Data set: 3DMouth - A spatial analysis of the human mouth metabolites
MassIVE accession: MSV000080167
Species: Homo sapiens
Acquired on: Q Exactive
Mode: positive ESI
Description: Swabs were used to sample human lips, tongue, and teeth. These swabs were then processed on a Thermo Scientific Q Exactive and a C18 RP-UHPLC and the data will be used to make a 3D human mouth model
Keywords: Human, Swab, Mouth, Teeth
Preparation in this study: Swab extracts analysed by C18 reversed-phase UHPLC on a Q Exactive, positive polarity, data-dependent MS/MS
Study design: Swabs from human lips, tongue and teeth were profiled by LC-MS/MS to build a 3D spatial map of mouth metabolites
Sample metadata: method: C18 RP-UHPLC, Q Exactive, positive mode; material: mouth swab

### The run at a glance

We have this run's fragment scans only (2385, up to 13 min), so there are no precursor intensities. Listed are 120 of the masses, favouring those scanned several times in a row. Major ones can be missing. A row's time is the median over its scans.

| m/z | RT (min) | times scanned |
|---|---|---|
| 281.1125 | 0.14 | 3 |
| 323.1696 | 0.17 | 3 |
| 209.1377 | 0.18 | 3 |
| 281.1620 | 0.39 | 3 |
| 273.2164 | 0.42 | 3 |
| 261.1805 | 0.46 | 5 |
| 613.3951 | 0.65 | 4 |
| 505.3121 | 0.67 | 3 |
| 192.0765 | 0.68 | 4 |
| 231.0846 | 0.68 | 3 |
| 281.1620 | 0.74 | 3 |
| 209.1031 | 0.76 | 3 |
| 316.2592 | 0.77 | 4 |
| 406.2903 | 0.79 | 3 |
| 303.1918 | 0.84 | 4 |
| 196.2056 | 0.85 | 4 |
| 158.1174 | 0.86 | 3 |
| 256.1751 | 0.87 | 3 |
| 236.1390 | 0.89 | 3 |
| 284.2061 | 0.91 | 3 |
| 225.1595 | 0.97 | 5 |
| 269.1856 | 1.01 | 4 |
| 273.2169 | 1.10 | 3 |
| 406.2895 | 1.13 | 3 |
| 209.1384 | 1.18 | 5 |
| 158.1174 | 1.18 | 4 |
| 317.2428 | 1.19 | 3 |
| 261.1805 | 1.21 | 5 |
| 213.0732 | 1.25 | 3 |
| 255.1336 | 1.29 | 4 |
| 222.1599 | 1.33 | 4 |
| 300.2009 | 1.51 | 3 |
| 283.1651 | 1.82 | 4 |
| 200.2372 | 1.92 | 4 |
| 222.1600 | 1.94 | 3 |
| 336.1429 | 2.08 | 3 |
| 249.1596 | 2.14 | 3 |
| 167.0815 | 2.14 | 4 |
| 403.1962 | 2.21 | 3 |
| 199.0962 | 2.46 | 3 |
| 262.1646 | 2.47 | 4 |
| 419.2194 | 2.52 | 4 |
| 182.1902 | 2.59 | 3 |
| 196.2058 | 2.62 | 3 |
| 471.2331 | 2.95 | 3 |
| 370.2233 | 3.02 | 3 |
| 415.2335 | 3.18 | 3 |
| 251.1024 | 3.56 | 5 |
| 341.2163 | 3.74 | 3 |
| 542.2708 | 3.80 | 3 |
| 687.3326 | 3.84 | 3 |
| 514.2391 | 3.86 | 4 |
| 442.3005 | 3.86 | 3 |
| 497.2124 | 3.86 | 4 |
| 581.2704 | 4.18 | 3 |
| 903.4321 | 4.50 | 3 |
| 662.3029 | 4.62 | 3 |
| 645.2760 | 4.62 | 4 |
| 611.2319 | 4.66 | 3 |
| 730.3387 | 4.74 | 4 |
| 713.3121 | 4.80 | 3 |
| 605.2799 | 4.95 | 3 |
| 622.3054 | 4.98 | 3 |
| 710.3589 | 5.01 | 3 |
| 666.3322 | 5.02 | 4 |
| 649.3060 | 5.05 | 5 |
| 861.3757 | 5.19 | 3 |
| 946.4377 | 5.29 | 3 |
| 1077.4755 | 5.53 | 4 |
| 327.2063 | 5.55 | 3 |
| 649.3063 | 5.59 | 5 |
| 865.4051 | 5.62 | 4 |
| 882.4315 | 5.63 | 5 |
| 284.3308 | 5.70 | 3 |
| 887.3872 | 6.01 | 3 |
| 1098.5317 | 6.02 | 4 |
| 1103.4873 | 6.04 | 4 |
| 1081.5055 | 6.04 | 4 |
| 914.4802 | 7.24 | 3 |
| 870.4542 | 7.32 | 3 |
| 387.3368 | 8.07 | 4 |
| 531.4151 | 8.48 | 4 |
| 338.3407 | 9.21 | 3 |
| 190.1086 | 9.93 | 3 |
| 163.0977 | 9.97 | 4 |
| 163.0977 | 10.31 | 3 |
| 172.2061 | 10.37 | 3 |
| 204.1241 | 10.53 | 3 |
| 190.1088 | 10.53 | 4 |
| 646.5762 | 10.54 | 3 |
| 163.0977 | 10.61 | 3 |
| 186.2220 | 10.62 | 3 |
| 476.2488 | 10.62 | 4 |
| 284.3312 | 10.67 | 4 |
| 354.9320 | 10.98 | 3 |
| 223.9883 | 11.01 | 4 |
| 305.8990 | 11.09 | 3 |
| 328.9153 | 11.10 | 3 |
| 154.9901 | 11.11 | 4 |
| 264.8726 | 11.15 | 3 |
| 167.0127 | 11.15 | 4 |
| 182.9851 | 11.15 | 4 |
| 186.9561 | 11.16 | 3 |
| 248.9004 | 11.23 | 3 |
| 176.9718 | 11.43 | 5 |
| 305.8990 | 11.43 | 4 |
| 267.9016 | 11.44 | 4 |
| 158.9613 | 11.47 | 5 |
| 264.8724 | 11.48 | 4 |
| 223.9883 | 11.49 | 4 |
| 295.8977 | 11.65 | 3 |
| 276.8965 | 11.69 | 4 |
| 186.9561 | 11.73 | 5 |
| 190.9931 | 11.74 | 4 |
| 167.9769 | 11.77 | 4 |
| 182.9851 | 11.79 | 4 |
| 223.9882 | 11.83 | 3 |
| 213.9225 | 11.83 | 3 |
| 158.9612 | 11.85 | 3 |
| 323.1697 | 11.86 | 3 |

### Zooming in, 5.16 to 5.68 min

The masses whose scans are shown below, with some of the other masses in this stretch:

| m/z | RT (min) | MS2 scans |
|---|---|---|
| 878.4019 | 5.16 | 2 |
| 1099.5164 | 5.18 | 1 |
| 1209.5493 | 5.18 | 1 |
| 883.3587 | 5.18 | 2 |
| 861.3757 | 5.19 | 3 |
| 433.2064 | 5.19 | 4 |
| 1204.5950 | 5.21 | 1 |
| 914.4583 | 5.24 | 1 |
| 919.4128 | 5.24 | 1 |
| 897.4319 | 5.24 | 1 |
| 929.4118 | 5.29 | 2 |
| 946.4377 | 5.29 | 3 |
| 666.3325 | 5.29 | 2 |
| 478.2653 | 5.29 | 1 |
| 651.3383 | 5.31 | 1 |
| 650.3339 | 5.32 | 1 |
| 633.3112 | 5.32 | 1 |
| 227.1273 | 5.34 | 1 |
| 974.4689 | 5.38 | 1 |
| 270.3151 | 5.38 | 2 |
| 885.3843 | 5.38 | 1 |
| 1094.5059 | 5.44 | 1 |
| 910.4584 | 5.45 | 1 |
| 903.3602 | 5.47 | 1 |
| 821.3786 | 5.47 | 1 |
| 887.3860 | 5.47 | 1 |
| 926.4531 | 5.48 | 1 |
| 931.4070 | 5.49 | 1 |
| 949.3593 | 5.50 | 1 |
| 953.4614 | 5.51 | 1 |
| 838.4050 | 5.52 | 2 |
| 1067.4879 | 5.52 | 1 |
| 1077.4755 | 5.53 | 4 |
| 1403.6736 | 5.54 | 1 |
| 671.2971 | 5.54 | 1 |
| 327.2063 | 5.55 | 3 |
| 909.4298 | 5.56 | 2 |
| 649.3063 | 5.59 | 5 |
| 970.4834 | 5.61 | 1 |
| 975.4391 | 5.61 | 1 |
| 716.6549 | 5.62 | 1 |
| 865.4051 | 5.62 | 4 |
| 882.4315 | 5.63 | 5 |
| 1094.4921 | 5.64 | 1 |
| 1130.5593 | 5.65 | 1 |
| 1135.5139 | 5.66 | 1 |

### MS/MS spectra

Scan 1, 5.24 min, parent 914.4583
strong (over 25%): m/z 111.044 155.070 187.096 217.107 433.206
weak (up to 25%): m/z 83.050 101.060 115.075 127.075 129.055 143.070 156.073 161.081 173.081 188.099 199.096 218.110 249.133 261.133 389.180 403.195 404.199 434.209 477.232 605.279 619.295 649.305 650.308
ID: Ion C41H72NO21+, likely [M+NH4]+ of C41H68O21; structure open. Confidence 0.90.
Peak assignments: m/z 83.050 C5H7O+; m/z 111.044 C6H7O2+; m/z 115.075 C6H11O2+; m/z 129.055 C6H9O3+; m/z 143.070 C7H11O3+; m/z 161.081 C7H13O4+; m/z 173.081 C8H13O4+; m/z 187.096 C9H15O4+; m/z 217.107 C10H17O5+; m/z 249.133 C11H21O6+; m/z 261.133 C12H21O6+; m/z 649.305 C30H49O15+

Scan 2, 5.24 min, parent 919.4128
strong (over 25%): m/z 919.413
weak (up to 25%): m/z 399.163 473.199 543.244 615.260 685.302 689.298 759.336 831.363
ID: Comes out with scan 1, and together they fit one molecule, C41H68O21, as [M+NH4]+ there and [M+Na]+ here. So this ion is probably C41H68NaO21+.

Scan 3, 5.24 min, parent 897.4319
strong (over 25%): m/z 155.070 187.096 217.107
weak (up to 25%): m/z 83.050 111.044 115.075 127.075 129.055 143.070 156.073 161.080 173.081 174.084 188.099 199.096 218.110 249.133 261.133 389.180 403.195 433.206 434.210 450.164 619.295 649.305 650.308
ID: Elutes with scan 1, and the two masses fit one molecule, C41H68O21, as [M+NH4]+ there and [M+H]+ here. So this ion is probably C41H69O21+.
Peak assignments: m/z 83.050 C5H7O+; m/z 111.044 C6H7O2+; m/z 115.075 C6H11O2+; m/z 129.055 C6H9O3+; m/z 143.070 C7H11O3+; m/z 161.080 C7H13O4+; m/z 173.081 C8H13O4+; m/z 187.096 C9H15O4+; m/z 217.107 C10H17O5+; m/z 261.133 C12H21O6+; m/z 649.305 C30H49O15+

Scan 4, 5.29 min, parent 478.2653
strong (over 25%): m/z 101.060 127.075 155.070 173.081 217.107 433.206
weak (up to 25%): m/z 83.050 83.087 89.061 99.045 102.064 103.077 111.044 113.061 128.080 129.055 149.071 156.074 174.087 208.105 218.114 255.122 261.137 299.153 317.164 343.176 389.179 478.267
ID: Losses from the precursor: C2H7N to 433.206. Low-mass fragments fit 89.061 C4H9O2+.

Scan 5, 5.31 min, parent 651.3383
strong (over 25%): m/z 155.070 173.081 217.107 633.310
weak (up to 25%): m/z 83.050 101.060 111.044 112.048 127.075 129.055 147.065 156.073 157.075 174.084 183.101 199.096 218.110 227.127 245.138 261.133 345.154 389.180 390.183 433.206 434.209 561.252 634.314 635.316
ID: Best ion formula, uncertain: C30H52NO14+. The selected precursor is its M+1 isotope peak. Confidence 0.88.

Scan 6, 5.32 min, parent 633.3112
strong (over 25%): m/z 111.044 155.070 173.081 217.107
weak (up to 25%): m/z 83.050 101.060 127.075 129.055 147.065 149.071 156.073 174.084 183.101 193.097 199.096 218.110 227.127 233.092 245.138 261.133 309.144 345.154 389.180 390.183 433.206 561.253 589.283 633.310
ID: Best ion formula, uncertain: C30H49O14+. Confidence 0.69.
Peak assignments: m/z 83.050 C5H7O+; m/z 101.060 C5H9O2+; m/z 111.044 C6H7O2+; m/z 127.075 C7H11O2+; m/z 129.055 C6H9O3+; m/z 173.081 C8H13O4+; m/z 217.107 C10H17O5+; m/z 227.127 C12H19O4+; m/z 245.138 C12H21O5+; m/z 389.180 C18H29O9+; m/z 433.206 C20H33O10+; m/z 633.310 C30H49O14+ (precursor)

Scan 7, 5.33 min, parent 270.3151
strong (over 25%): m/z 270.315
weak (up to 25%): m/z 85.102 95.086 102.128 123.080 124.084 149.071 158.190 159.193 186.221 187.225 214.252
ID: Ion formula C18H40N+; adduct and structure open.

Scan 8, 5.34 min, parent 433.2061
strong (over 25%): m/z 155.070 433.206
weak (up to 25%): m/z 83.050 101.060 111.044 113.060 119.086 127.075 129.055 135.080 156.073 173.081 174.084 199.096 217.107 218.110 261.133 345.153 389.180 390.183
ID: [M+H]+ of C20H32O10; best candidate, uncertain: 1,4,7,14,17,20-hexaoxacyclohexacosane-8,13,21,26-tetrone, O=C1CCCCC(=O)OCCOCCOC(=O)CCCCC(=O)OCCOCCO1. Confidence 0.67.
Peak assignments: m/z 83.050 C5H7O+; m/z 111.044 C6H7O2+; m/z 119.086 C9H11+; m/z 127.075 C7H11O2+; m/z 129.055 C6H9O3+; m/z 173.081 C8H13O4+; m/z 217.107 C10H17O5+; m/z 389.180 C18H29O9+; m/z 433.206 C20H33O10+ (precursor)
Possible structures for C20H32O10 [M+H]+ (probability): 1,4,7,14,17,20-hexaoxacyclohexacosane-8,13,21,26-tetrone, O=C1CCCCC(=O)OCCOCCOC(=O)CCCCC(=O)OCCOCCO1 67%; not listed 33%

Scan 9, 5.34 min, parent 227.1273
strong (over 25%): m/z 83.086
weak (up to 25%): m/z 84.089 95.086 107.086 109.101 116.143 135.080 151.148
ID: [M+H]+ of C12H18O4; best candidate, uncertain: 1,6-Bis(acryloyloxy)hexane, C=CC(=O)OCCCCCCOC(=O)C=C. Confidence 0.62.
Peak assignments: m/z 83.086 C6H11+; m/z 107.086 C8H11+; m/z 135.080 C9H11O+
Possible structures for C12H18O4 [M+H]+ (probability): 1,6-Bis(acryloyloxy)hexane, C=CC(=O)OCCCCCCOC(=O)C=C 62%; not listed 38%

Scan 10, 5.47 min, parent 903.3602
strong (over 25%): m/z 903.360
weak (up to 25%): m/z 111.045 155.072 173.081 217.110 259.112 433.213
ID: Ion C40H64KO20+, likely [M+K]+ of C40H64O20; structure open. Another ion of the same compound would help confirm this. Confidence 0.77.
Peak assignments: m/z 111.045 C6H7O2+; m/z 173.081 C8H13O4+; m/z 217.110 C10H17O5+; m/z 903.360 C40H64KO20+ (precursor)

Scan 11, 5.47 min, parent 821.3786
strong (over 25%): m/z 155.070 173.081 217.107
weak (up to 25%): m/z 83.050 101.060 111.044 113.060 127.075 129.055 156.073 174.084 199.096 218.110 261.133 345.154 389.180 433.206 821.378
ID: Best ion formula, uncertain: C38H61O19+. Confidence 0.58.
Peak assignments: m/z 83.050 C5H7O+; m/z 111.044 C6H7O2+; m/z 127.075 C7H11O2+; m/z 129.055 C6H9O3+; m/z 173.081 C8H13O4+; m/z 217.107 C10H17O5+; m/z 821.378 C38H61O19+ (precursor)
Possible structures for C38H60O19 [M+H]+ (probability): O=C1CCCCC(=O)OCCOCCOC(=O)CCCCC(=O)OCCOC(=O)CCCCC(=O)OCCOCCOC(=O)CCCCC(=O)OCCOCCO1 (in silico) 18%; not listed 82%

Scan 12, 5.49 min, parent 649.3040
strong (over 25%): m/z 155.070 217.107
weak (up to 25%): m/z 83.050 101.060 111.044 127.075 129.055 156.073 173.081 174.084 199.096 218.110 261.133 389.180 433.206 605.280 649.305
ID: Best ion formula, uncertain: C30H49O15+. Confidence 0.66.
Peak assignments: m/z 83.050 C5H7O+; m/z 111.044 C6H7O2+; m/z 127.075 C7H11O2+; m/z 129.055 C6H9O3+; m/z 173.081 C8H13O4+; m/z 217.107 C10H17O5+; m/z 389.180 C18H29O9+; m/z 605.280 C28H45O14+; m/z 649.305 C30H49O15+ (precursor)
Possible structures for C30H48O15 [M+H]+ (probability): O=C1CCCCC(=O)OCCOCCOC(=O)CCCCC(=O)OCCOCCOC(=O)CCCCC(=O)OCCOCCO1 (in silico) 22%; not listed 78%

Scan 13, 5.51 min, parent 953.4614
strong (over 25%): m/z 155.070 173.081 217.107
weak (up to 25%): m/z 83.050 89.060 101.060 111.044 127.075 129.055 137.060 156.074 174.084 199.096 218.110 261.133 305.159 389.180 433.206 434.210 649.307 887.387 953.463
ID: Best ion formula, uncertain: C44H73O22+. Another ion of the same compound would help confirm this. Confidence 0.70.
Peak assignments: m/z 83.050 C5H7O+; m/z 111.044 C6H7O2+; m/z 127.075 C7H11O2+; m/z 129.055 C6H9O3+; m/z 173.081 C8H13O4+; m/z 217.107 C10H17O5+; m/z 261.133 C12H21O6+; m/z 887.387 C42H63O20+; m/z 953.463 C44H73O22+ (precursor)

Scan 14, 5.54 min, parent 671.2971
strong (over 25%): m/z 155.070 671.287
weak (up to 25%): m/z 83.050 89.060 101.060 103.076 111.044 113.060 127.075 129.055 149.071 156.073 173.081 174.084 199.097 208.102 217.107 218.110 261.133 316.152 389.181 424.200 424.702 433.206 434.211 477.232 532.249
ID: Ion C30H48NaO15+, likely [M+Na]+ of C30H48O15; structure open. Another ion of the same compound would help confirm this. Confidence 0.87.
Peak assignments: m/z 83.050 C5H7O+; m/z 103.076 C5H11O2+; m/z 111.044 C6H7O2+; m/z 127.075 C7H11O2+; m/z 671.287 C30H48NaO15+ (precursor)

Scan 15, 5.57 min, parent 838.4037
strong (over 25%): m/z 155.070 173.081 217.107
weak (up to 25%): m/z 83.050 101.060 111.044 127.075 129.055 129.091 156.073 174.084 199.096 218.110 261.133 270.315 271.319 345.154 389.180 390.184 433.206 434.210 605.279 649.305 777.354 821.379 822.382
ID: Ion C38H64NO19+, likely [M+NH4]+ of C38H60O19; structure open. Confidence 0.89.
Peak assignments: m/z 83.050 C5H7O+; m/z 111.044 C6H7O2+; m/z 129.055 C6H9O3+; m/z 129.091 C7H13O2+; m/z 173.081 C8H13O4+; m/z 217.107 C10H17O5+; m/z 261.133 C12H21O6+; m/z 270.315 C18H40N+; m/z 821.379 C38H61O19+

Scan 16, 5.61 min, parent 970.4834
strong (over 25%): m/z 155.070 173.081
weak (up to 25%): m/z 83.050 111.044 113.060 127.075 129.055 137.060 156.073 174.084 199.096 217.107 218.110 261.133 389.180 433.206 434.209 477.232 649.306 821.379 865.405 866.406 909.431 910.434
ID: Best ion formula, uncertain: C44H76NO22+. Confidence 0.70.
Peak assignments: m/z 83.050 C5H7O+; m/z 111.044 C6H7O2+; m/z 129.055 C6H9O3+; m/z 173.081 C8H13O4+; m/z 217.107 C10H17O5+; m/z 261.133 C12H21O6+; m/z 865.405 C40H65O20+; m/z 909.431 C42H69O21+; m/z 910.434 C41H68NO21+

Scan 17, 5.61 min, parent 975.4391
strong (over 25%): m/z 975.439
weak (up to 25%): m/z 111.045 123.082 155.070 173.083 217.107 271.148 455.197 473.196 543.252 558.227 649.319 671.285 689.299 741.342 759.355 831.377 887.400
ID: Best ion formula, uncertain: C44H72NaO22+. Another ion of the same compound would help confirm this. Confidence 0.59.
Peak assignments: m/z 111.045 C6H7O2+; m/z 123.082 C8H11O+; m/z 173.083 C8H13O4+; m/z 543.252 C26H39O12+; m/z 975.439 C44H72NaO22+ (precursor)

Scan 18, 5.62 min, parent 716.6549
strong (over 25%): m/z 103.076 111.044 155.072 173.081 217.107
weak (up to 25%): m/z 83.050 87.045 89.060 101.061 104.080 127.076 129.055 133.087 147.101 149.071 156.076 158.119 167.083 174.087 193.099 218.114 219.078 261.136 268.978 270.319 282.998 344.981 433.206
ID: Best ion formula, uncertain: C46H86NO4+. This spectrum alone may not be enough to confirm it. Confidence 0.58.
Peak assignments: m/z 83.050 C5H7O+; m/z 87.045 C4H7O2+; m/z 101.061 C5H9O2+; m/z 103.076 C5H11O2+; m/z 111.044 C6H7O2+; m/z 127.076 C7H11O2+; m/z 129.055 C6H9O3+; m/z 147.101 C7H15O3+; m/z 173.081 C8H13O4+
Possible structures for C46H82O4 [M+NH4]+ (probability): CCCCCCCCCCCCCCCC(=O)OC(CO)COC1CCC2(C)C(=CCC3C2CCC2(C)C(C(C)CCCC(C)C)CCC32)C1 20%; not listed 80%

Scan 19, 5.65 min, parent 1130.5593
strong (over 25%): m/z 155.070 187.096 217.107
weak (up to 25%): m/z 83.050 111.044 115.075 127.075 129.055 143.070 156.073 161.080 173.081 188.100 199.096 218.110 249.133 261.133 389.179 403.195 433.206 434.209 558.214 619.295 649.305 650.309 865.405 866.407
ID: Best ion formula, uncertain: C51H88NO26+. Confidence 0.51.
Peak assignments: m/z 83.050 C5H7O+; m/z 111.044 C6H7O2+; m/z 115.075 C6H11O2+; m/z 129.055 C6H9O3+; m/z 143.070 C7H11O3+; m/z 161.080 C7H13O4+; m/z 173.081 C8H13O4+; m/z 187.096 C9H15O4+; m/z 217.107 C10H17O5+; m/z 261.133 C12H21O6+; m/z 649.305 C30H49O15+

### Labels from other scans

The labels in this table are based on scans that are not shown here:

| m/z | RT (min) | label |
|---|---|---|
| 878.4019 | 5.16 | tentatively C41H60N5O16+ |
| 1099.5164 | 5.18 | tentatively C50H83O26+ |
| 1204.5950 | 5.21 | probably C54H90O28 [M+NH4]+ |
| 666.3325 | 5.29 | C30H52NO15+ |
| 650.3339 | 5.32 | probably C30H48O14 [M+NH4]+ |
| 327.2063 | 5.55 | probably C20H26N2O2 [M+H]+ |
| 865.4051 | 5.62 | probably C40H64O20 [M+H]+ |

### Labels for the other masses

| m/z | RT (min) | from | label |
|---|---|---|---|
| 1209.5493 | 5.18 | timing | probably [M+Na]+ of the molecule that gives 1204.5950 (C54H90O28) |
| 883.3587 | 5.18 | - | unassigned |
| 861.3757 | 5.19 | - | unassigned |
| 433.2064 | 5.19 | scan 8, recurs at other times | tentatively 1,4,7,14,17,20-hexaoxacyclohexacosane-8,13,21,26-tetrone, C20H32O10 [M+H]+, usually a lab contaminant (perhaps background, or a peak's tail) |
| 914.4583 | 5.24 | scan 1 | probably C41H68O21 [M+NH4]+ |
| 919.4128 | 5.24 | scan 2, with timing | probably [M+Na]+ of the molecule that gives 914.4583 (C41H68O21) |
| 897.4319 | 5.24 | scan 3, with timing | probably [M+H]+ of the molecule that gives 914.4583 (C41H68O21) |
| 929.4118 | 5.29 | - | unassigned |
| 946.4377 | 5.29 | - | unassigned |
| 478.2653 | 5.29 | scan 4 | unassigned |
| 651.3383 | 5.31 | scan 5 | perhaps an isotope peak of C30H52NO14+ |
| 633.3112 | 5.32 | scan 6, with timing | probably [M+H]+ of the molecule that gives 650.3339 (C30H48O14) |
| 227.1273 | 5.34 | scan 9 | tentatively 1,6-Bis(acryloyloxy)hexane, C12H18O4 [M+H]+, usually a lab contaminant |
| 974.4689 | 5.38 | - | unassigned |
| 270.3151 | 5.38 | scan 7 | probably C18H40N+ |
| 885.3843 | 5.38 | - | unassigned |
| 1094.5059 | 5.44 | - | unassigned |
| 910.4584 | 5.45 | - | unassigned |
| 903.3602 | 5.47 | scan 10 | probably C40H64O20 [M+K]+ |
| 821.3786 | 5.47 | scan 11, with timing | probably [M+H]+ of the molecule that gives 838.4050 (C38H60O19) |
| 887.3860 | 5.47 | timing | probably [M+Na]+ of the molecule that gives 903.3602 (C40H64O20) |
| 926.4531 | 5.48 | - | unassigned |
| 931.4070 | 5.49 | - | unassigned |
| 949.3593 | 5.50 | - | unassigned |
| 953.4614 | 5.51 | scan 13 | tentatively C44H73O22+ |
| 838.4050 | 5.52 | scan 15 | probably C38H60O19 [M+NH4]+ |
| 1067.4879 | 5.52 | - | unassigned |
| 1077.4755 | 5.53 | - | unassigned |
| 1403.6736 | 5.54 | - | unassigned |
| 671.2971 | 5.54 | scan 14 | probably C30H48O15 [M+Na]+ |
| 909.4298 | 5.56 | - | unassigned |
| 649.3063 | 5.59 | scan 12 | tentatively C30H49O15+ |
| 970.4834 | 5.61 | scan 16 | tentatively C44H76NO22+ |
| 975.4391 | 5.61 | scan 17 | tentatively C44H72NaO22+ |
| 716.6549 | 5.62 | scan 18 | tentatively C46H86NO4+ |
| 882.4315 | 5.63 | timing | probably [M+NH4]+ of the molecule that gives 865.4051 (C40H64O20) |
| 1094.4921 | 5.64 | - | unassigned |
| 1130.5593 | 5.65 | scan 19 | tentatively C51H88NO26+ |
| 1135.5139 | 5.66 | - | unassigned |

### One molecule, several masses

- At 5.21 min, 2 masses probably come from one molecule, C54H90O28: 1204.5950 [M+NH4]+ and 1209.5493 [M+Na]+.
- At 5.24 min, 3 masses probably come from one molecule, C41H68O21: 914.4583 [M+NH4]+, 897.4319 [M+H]+ and 919.4128 [M+Na]+.
- At 5.32 min, 2 masses probably come from one molecule, C30H48O14: 650.3339 [M+NH4]+ and 633.3112 [M+H]+.
- At 5.47 min, 2 masses probably come from one molecule, C40H64O20: 903.3602 [M+K]+ and 887.3860 [M+Na]+.
- At 5.52 min, 2 masses probably come from one molecule, C38H60O19: 838.4050 [M+NH4]+ and 821.3786 [M+H]+.
- At 5.62 min, 2 masses probably come from one molecule, C40H64O20: 865.4051 [M+H]+ and 882.4315 [M+NH4]+.